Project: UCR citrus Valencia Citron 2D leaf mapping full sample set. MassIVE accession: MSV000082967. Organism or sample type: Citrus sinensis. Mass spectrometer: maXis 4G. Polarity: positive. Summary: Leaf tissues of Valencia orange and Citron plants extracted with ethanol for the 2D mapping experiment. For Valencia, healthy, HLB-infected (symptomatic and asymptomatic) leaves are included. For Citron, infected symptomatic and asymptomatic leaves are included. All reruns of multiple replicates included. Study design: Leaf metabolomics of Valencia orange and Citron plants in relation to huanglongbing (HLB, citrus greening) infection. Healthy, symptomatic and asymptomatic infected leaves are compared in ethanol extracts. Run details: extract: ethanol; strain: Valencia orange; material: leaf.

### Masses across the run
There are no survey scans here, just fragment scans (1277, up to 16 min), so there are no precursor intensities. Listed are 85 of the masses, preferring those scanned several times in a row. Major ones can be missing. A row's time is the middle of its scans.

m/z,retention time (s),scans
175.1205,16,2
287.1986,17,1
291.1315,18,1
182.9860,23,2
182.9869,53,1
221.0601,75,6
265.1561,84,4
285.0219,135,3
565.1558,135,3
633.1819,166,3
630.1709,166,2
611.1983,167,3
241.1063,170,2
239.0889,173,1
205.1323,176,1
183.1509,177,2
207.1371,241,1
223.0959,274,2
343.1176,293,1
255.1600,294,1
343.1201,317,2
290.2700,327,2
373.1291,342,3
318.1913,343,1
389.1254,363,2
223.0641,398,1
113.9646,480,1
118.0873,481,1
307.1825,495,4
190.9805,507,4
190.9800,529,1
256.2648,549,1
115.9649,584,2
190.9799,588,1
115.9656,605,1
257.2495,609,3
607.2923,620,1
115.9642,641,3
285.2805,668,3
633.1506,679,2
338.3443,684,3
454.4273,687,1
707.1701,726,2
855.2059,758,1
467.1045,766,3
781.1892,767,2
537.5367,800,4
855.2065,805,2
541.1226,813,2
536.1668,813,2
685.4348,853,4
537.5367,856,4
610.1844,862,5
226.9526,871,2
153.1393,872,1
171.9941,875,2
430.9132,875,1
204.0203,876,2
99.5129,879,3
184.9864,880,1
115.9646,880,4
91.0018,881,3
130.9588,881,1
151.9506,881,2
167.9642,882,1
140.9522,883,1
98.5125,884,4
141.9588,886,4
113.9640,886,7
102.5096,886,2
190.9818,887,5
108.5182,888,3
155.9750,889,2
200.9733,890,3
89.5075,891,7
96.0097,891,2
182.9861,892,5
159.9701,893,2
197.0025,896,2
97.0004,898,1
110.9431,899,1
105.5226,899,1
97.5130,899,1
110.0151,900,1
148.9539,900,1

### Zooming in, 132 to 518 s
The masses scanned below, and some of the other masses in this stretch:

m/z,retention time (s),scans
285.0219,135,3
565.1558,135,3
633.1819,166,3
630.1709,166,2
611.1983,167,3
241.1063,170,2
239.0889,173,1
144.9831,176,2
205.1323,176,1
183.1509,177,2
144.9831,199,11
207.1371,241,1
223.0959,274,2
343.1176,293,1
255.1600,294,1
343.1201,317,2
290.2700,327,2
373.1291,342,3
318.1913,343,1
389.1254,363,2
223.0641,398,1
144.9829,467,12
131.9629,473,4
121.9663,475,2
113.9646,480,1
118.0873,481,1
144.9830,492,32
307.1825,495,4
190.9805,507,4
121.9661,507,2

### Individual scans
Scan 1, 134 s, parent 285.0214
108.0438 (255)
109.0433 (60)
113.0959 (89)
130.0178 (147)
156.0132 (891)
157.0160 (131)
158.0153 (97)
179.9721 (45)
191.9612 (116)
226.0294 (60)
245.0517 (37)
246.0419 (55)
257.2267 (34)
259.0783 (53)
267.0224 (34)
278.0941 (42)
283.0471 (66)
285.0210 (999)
Composition C10H10ClN4O2S+; not identified further. This scan alone may not settle the call.

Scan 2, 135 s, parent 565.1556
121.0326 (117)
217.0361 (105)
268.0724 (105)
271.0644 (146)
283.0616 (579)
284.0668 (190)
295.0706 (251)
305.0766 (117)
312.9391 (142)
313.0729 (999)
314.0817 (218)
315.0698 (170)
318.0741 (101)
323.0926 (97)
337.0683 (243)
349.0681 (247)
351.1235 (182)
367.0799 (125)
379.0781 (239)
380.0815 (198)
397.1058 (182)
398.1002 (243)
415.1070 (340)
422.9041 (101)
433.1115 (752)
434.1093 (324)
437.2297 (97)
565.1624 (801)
Mass differences fit C5H8O4 to 433.1115. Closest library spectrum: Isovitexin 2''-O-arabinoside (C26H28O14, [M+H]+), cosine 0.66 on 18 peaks; too weak to name it.

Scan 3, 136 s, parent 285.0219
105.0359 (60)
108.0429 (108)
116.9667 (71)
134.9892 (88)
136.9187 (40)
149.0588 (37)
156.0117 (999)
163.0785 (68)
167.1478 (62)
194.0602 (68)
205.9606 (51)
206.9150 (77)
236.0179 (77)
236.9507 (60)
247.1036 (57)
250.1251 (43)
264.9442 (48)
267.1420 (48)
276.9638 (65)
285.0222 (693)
[M+H]+ of C10H9ClN4O2S; probably Sulfachloropyridazine, Nc1ccc(S(=O)(=O)Nc2ccc(Cl)nn2)cc1 or a near isomer.
Annotated peaks:
156.0117 C6H6NO2S+
285.0222 C10H10ClN4O2S+ precursor

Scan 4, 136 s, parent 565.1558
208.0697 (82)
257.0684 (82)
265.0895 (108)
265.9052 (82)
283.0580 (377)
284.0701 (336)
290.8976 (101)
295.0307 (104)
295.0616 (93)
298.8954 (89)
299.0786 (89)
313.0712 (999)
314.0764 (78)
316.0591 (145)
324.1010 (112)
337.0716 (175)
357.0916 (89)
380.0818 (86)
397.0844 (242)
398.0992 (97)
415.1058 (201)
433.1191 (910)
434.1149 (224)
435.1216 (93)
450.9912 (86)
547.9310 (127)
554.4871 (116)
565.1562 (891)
Likely formula C26H28O14 ([M+H]+, ion C26H29O14+).
Annotated peaks:
265.0895 C10H17O8+
283.0580 C16H11O5+
295.0307 C9H11O11+
295.0616 C17H11O5+
313.0712 C17H13O6+
337.0716 C19H13O6+
415.1058 C14H23O14+
565.1562 C26H29O14+ precursor

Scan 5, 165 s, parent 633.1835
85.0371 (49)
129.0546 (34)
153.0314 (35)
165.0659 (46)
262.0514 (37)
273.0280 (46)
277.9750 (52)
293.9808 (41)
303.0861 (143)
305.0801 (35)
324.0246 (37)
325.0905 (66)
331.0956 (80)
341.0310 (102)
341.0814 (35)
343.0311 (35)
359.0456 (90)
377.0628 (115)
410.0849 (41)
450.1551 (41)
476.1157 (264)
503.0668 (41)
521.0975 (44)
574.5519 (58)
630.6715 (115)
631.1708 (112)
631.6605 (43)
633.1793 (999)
[M+Na]+ of C28H34O15; probably COc1cc(C2CC(=O)c3c(O)cc(OC4OC(CO)C(O)C(O)C4OC4OC(C)C(O)C(O)C4O)cc3O2)ccc1O or a near isomer. This scan alone may not settle the call.
Annotated peaks:
129.0546 C6H9O3+
153.0314 C9H6NaO+
303.0861 C16H15O6+
343.0311 C13H11O11+
359.0456 C10H15O14+
377.0628 C19H14NaO7+
633.1793 C28H34NaO15+ precursor

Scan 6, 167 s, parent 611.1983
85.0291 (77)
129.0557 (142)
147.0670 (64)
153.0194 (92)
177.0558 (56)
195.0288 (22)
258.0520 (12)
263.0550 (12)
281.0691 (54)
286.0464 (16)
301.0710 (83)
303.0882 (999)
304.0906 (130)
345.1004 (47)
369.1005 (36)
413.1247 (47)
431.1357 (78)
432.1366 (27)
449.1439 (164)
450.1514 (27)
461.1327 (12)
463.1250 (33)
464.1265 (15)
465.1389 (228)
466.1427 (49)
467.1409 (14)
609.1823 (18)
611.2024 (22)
Comes out with scan 5, and the two masses fit one molecule, C28H34O15, as [M+Na]+ there and [M+H]+ here. That would make the ion C28H35O15+.

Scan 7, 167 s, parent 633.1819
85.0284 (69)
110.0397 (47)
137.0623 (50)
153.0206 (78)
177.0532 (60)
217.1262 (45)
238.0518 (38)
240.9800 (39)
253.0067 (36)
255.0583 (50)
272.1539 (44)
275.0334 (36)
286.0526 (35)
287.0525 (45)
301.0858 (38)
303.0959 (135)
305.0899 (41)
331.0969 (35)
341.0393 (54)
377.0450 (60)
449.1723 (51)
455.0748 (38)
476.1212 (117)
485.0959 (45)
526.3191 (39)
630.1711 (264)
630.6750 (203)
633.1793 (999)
Composition C28H34NaO15+; not identified further. This scan alone may not settle the call.

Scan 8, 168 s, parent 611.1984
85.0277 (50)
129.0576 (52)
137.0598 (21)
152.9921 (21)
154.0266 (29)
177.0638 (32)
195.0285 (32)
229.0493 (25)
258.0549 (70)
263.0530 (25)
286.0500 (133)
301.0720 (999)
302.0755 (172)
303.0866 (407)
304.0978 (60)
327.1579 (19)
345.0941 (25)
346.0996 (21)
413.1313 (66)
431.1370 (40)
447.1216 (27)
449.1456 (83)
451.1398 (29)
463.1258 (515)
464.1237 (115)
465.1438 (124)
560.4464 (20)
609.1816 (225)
Comes out with scan 5, and together they fit one molecule, C28H34O15, as [M+Na]+ there and [M+H]+ here. From this scan alone: [M+H]+ of C28H34O15; probably Hesperidin, COc1ccc(C2CC(=O)c3c(O)cc(OC4OC(COC5OC(C)C(O)C(O)C5O)C(O)C(O)C4O)cc3O2)cc1O or a near isomer.
Annotated peaks:
85.0277 C4H5O2+
301.0720 C16H13O6+
303.0866 C16H15O6+
431.1370 C15H27O14+
449.1456 C22H25O10+
463.1258 C22H23O11+
Structure candidates for C28H34O15 [M+H]+, most likely first:
Hesperidin, COc1ccc(C2CC(=O)c3c(O)cc(OC4OC(COC5OC(C)C(O)C(O)C5O)C(O)C(O)C4O)cc3O2)cc1O (34%)
Neohesperidin, COc1ccc(C2CC(=O)c3c(O)cc(OC4OC(CO)C(O)C(O)C4OC4OC(C)C(O)C(O)C4O)cc3O2)cc1O (4%)
Clematin, COc1cc(C2CC(=O)c3c(O)cc(OC4OC(COC5OC(C)C(O)C(O)C5O)C(O)C(O)C4O)cc3O2)ccc1O (4%)
COc1ccc(C=CC(=O)c2c(O)cc(OC3OC(CO)C(O)C(O)C3OC3OC(C)C(O)C(O)C3O)cc2O)cc1O (4%)
other (54%)

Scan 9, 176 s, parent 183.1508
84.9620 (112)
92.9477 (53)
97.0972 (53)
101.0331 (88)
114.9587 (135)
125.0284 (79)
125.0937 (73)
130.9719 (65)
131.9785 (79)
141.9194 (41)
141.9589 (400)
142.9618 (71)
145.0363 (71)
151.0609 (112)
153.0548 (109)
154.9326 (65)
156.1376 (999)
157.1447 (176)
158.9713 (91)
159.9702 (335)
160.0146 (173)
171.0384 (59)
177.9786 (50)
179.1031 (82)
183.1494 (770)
Composition C10H19N2O+; not identified further. This scan alone may not settle the call.

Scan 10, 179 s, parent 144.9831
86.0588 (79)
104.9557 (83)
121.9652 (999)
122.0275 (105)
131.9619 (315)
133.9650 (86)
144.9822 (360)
Tentative composition C5H2N2NaS+. This scan alone may not settle the call. Much of the strong signal is not assigned to this ion.

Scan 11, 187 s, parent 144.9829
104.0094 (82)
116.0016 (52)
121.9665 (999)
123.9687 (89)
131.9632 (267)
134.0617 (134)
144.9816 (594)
Tentative composition C2H7ClO3P+. This scan alone may not settle the call. Much of the strong signal is not assigned to this ion.

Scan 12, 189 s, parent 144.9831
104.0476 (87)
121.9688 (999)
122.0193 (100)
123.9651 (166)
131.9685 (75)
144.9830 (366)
Tentative composition C5H2N2NaS+. This scan alone may not settle the call. Much of the strong signal is not assigned to this ion.

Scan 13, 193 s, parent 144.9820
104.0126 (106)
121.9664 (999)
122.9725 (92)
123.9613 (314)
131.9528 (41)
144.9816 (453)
Tentative composition C2H7ClO3P+. Much of the strong signal is not assigned to this ion.

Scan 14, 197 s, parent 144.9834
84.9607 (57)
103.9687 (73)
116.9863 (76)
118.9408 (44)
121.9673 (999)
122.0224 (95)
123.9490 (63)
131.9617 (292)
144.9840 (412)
Tentative composition C5H2N2NaS+. This scan alone may not settle the call. Much of the strong signal is not assigned to this ion.

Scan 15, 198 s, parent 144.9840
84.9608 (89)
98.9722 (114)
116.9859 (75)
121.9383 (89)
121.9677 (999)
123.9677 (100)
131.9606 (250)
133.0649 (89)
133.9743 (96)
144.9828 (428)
Tentative composition C5H2N2NaS+. This scan alone may not settle the call. Much of the strong signal is not assigned to this ion.

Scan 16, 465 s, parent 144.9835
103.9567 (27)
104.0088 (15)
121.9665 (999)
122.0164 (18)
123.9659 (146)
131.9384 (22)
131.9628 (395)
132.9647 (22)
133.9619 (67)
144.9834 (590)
Tentative composition C5H2N2NaS+. This scan alone may not settle the call. Much of the strong signal is not assigned to this ion.

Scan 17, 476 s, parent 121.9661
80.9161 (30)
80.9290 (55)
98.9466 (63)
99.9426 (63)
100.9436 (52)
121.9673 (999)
Reads as inorganic or metal-containing ion. This scan alone may not settle the call.

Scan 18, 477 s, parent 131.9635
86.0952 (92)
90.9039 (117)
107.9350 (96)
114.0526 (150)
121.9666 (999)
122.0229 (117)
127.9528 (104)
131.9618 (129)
Reads as inorganic or metal-containing ion. This scan alone may not settle the call.

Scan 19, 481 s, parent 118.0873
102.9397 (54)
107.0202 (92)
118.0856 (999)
Composition C5H12NO2+; not identified further. This scan alone may not settle the call.

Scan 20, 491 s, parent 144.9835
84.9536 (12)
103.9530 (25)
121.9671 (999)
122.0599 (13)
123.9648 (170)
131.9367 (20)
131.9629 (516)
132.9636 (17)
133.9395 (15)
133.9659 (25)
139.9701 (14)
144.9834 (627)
Tentative composition C5H2N2NaS+. This scan alone may not settle the call. Much of the strong signal is not assigned to this ion.

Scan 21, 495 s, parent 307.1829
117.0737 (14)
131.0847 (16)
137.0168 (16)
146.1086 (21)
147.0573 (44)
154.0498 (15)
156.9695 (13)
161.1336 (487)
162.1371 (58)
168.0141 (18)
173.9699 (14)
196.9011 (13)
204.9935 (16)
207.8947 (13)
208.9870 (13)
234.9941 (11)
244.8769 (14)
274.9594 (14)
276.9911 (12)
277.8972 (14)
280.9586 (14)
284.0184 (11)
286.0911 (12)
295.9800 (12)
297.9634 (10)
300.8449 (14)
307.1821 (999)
Composition C20H23N2O+; not identified further. This scan alone may not settle the call.

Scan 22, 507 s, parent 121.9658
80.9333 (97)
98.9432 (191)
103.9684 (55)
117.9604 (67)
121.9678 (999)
Reads as inorganic or metal-containing ion. This scan alone may not settle the call.

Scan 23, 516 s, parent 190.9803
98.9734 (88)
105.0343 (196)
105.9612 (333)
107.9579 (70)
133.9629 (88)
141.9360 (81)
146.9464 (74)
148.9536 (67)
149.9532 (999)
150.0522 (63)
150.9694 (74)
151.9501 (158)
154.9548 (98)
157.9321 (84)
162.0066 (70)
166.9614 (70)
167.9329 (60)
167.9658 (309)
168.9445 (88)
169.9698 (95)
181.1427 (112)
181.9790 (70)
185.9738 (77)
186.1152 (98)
Reads as inorganic or metal-containing ion. This scan alone may not settle the call.

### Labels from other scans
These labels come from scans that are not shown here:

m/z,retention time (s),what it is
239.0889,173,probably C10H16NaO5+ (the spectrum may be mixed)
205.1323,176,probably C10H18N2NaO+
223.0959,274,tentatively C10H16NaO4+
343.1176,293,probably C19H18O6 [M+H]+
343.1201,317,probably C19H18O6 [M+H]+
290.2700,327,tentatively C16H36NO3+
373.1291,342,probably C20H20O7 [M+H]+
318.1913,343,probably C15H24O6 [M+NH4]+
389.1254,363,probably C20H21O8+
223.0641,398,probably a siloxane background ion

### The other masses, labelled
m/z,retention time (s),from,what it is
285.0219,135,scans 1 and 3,"likely Sulfachloropyridazine or an isomer, C10H9ClN4O2S [M+H]+, often an added standard"
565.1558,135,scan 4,probably C26H28O14 [M+H]+
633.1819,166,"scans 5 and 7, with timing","likely COc1cc(C2CC(=O)c3c(O)cc(OC4OC(CO)C(O)C(O)C4OC4OC(C)C(O)C(O)C4O)cc3O2)ccc1O or an isomer, C28H34O15 [M+Na]+, though it may just be [M+Na]+ of the molecule that gives 611.1983 (likely Hesperidin or an isomer)"
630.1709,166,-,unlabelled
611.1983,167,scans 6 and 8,"likely Hesperidin or an isomer, C28H34O15 [M+H]+"
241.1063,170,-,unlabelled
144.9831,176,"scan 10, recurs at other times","tentatively C5H2N2NaS+ (the spectrum may be mixed) (perhaps background, or a peak's tail)"
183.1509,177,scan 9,probably C10H19N2O+
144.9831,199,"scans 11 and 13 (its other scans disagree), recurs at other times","tentatively C2H7ClO3P+ (the spectrum may be mixed) (perhaps background, or a peak's tail)"
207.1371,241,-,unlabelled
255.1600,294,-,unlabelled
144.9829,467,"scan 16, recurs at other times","tentatively C5H2N2NaS+ (the spectrum may be mixed) (perhaps background, or a peak's tail)"
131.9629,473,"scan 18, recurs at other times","probably an inorganic or metal-containing ion (perhaps background, or a peak's tail)"
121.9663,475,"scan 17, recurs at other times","probably an inorganic or metal-containing ion (perhaps background, or a peak's tail)"
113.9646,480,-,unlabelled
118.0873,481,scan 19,probably C5H12NO2+
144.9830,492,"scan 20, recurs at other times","tentatively C5H2N2NaS+ (the spectrum may be mixed) (perhaps background, or a peak's tail)"
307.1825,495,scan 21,probably C20H23N2O+
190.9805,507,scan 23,probably an inorganic or metal-containing ion
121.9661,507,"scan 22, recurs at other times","probably an inorganic or metal-containing ion (perhaps background, or a peak's tail)"